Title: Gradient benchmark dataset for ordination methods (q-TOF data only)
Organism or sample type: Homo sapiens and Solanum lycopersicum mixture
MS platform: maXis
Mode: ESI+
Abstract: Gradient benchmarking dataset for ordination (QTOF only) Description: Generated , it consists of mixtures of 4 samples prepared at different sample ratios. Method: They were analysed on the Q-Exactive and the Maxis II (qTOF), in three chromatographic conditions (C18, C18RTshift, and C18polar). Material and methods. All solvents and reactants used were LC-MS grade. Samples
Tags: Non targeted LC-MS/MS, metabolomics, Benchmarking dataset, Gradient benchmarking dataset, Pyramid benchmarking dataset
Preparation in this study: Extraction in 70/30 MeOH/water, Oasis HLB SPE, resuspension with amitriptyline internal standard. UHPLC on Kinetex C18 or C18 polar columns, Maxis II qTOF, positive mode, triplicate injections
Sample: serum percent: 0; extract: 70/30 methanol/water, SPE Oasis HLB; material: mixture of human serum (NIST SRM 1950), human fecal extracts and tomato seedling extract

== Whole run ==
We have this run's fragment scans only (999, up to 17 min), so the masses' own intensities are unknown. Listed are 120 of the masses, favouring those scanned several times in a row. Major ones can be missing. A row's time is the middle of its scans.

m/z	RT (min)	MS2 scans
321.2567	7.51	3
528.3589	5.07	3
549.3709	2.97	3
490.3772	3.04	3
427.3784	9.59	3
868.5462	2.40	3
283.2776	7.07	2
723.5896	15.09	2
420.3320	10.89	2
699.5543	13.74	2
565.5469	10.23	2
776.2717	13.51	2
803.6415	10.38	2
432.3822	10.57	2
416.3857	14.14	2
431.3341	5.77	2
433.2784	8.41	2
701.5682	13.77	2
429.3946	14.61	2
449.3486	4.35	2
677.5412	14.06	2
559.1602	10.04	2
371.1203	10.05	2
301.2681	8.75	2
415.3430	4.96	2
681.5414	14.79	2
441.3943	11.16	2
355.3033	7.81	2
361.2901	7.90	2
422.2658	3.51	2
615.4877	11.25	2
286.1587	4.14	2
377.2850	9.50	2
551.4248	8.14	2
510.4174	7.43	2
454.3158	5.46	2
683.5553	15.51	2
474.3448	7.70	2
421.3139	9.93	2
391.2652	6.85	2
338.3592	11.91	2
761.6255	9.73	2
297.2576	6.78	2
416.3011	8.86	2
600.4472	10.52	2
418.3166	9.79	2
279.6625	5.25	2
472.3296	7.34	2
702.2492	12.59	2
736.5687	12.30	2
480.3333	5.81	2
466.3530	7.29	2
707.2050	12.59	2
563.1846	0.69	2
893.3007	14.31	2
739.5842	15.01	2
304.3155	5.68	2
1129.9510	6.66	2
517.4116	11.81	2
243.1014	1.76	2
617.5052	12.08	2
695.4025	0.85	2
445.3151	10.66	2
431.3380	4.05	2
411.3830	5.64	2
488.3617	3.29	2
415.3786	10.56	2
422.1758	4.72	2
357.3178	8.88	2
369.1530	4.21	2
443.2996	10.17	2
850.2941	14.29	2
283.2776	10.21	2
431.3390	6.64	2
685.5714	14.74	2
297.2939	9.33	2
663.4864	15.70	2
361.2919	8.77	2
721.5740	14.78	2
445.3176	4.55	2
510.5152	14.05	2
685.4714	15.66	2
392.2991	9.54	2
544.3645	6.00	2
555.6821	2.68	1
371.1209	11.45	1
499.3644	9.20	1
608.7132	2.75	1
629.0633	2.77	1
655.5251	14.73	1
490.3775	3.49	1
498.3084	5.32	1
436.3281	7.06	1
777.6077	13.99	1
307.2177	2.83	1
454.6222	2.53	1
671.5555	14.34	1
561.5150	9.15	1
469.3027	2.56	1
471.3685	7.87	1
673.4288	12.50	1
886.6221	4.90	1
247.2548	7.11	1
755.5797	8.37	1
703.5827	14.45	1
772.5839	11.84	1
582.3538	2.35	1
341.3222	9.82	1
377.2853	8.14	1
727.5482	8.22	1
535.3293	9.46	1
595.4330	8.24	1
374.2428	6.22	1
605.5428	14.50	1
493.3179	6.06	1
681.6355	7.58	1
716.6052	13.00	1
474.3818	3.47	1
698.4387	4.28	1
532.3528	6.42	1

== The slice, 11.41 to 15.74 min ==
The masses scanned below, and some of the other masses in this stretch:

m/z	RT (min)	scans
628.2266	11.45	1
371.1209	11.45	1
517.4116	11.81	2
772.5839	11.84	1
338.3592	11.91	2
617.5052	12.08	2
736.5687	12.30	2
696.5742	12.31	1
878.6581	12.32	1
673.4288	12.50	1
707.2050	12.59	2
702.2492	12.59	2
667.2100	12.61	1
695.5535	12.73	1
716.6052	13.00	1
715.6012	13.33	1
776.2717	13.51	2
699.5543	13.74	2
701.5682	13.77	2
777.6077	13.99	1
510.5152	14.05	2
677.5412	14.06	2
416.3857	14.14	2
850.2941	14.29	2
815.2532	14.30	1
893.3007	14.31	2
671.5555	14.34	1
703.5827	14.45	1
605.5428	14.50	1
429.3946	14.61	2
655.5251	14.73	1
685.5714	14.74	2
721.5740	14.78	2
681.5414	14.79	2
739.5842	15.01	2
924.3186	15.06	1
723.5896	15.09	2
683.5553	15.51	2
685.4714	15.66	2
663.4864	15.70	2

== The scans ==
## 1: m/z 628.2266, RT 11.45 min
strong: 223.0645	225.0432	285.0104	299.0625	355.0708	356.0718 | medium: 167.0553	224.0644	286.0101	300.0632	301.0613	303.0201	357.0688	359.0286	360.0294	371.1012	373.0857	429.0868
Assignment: Reads as siloxane background ion.

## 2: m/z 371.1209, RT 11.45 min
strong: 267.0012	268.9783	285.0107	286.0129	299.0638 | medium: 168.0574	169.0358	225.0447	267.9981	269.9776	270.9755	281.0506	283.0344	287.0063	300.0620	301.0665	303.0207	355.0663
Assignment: Reads as siloxane background ion.

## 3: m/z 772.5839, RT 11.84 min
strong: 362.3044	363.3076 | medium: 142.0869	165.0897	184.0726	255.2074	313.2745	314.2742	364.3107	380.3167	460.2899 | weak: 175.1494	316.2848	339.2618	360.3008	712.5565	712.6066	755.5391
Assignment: C43H83NO8P+; most likely C43H82NO8P as [M+H]+. No structure assigned.
Peak assignments: 142.0869 = C7H12NO2+; 165.0897 = C10H13O2+; 175.1494 = C13H19+; 184.0726 = C5H15NO4P+; 313.2745 = C19H37O3+; 362.3044 = C23H40NO2+; 380.3167 = C23H42NO3+; 712.5565 = C41H79NO6P+ (C2H4O2 lost)
Structure candidates for C43H82NO8P [M+H]+, most likely first: 24% CCCCCC=CCC=CCCCCCCCCCCCC(=O)NCCOP(=O)(O)OCC(O)COC(=O)CCCCCCCCCCCCCCC; 8% CCCCCC=CCC=CCCCCCCCCCC(=O)NCCOP(=O)(O)OCC(O)COC(=O)CCCCCCCCCCCCCCCCC; 6% CCCCCC=CCC=CCCCCCCCC(=O)NCCOP(=O)(O)OCC(O)COC(=O)CCCCCCCCCCCCCCCCCCC; 62% other

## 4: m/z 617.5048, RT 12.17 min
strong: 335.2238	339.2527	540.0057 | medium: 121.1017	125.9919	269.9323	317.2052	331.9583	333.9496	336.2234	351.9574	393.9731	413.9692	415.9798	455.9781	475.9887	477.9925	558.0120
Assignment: Tentative composition C39H67O5+. The selected precursor is its M+2 isotope peak.

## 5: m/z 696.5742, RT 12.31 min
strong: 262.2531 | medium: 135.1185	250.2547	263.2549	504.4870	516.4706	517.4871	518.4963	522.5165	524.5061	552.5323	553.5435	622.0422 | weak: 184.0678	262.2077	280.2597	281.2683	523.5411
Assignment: Tentatively the lipid HexCer 35:1;O2 (C41H79NO8, [M+H-H2O]+). This scan alone may not settle the call.
Peak assignments: 135.1185 = C10H15+; 250.2547 = C17H32N+; 262.2531 = C18H32N+; 517.4871 = C31H65O5+; 518.4963 = C34H64NO2+; 524.5061 = C33H66NO3+; 552.5323 = C35H70NO3+

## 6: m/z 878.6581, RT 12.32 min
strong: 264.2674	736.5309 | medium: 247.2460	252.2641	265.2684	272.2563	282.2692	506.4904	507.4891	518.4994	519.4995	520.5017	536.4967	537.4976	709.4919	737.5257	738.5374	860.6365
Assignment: Likely the lipid Hex2Cer 35:0;O2 (C47H91NO13, [M+H]+).
Peak assignments: 264.2674 = C18H34N+; 272.2563 = C16H34NO2+; 506.4904 = C33H64NO2+; 860.6365 = C47H90NO12+ (H2O lost)

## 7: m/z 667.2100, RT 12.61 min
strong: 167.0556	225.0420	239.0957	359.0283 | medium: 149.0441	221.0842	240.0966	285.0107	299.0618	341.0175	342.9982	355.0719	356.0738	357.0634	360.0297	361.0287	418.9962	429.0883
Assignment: Reads as siloxane background ion.

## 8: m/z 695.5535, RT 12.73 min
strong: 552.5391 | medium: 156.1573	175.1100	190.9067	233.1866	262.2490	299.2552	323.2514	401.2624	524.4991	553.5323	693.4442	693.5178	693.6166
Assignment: Reads as inorganic or metal-containing ion. This scan alone may not settle the call.

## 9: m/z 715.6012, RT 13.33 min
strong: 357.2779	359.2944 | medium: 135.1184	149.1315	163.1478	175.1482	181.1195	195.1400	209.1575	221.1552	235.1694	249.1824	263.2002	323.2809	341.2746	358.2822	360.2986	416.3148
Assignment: Tentative composition C44H79N2O5+.
Peak assignments: 135.1184 = C10H15+; 149.1315 = C11H17+; 163.1478 = C12H19+; 175.1482 = C13H19+; 181.1195 = C6H17N2O4+; 195.1400 = C12H19O2+; 221.1552 = C14H21O2+; 235.1694 = C15H23O2+; 263.2002 = C17H27O2+; 416.3148 = C26H42NO3+

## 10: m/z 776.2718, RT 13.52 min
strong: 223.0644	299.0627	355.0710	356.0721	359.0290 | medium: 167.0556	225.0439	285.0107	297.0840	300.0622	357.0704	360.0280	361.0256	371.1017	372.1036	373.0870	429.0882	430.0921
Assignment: Reads as siloxane background ion. This scan alone may not settle the call.

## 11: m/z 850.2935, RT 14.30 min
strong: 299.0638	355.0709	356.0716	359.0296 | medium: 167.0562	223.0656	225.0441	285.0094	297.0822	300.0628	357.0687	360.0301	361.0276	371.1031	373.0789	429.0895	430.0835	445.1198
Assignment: Reads as siloxane background ion.

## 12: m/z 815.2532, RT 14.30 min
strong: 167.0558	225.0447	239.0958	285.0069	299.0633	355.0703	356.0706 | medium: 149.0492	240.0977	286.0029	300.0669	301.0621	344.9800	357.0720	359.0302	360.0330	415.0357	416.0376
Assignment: Reads as siloxane background ion.

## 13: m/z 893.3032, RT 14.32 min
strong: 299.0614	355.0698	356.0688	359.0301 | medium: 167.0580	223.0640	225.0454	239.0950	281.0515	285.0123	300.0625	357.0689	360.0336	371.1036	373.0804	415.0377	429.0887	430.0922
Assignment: Reads as siloxane background ion.

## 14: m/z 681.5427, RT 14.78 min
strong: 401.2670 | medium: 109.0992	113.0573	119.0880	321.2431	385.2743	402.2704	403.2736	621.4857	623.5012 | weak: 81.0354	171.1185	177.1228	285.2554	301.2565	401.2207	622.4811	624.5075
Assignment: Tentative composition C44H73O5+. This scan alone may not settle the call.
Peak assignments: 109.0992 = C8H13+; 171.1185 = C13H15+; 285.2554 = C21H33+; 321.2431 = C20H33O3+; 385.2743 = C25H37O3+; 401.2670 = C25H37O4+; 621.4857 = C41H65O4+ (C3H8O lost); 623.5012 = C41H67O4+ (C3H6O lost)

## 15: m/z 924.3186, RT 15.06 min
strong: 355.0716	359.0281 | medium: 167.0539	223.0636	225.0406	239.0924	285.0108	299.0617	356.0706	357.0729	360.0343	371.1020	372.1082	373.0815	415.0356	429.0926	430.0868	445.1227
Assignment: Reads as siloxane background ion.

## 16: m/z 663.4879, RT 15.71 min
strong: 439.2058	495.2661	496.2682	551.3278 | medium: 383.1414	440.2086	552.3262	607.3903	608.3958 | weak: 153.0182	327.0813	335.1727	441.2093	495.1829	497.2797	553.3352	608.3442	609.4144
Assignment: Tentative composition C36H68N2NaO7+. Another ion of the same compound would help confirm this. Some main peaks are unassigned, so the spectrum may be mixed.

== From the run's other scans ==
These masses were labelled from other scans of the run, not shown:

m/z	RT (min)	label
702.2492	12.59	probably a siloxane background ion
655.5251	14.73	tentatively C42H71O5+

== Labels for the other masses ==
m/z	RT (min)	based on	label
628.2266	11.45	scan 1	probably a siloxane background ion
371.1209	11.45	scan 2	probably a siloxane background ion
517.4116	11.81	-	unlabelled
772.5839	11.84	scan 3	probably C43H82NO8P [M+H]+
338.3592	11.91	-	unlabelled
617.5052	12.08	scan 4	perhaps an isotope peak of C39H67O5+
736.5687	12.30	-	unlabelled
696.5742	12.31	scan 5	tentatively HexCer 35:1;O2, C41H79NO8 [M+H-H2O]+
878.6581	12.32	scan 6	likely Hex2Cer 35:0;O2, C47H91NO13 [M+H]+
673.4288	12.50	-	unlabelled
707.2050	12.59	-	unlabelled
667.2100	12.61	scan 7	probably a siloxane background ion
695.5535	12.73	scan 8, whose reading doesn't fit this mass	unlabelled
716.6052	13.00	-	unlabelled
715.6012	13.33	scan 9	tentatively C44H79N2O5+
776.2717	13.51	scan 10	probably a siloxane background ion
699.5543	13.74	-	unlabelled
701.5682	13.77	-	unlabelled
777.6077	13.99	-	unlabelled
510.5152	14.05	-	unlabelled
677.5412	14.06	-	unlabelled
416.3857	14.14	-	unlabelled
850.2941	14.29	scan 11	probably a siloxane background ion
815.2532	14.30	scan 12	probably a siloxane background ion
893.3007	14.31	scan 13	probably a siloxane background ion
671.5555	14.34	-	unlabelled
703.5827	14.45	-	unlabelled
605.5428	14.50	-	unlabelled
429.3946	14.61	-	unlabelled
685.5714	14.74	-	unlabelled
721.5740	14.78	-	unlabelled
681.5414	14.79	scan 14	tentatively C44H73O5+
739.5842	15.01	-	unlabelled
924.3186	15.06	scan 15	probably a siloxane background ion
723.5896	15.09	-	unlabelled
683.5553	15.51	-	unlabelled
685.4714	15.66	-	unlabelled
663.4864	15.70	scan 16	tentatively C36H68N2NaO7+ (the spectrum may be mixed)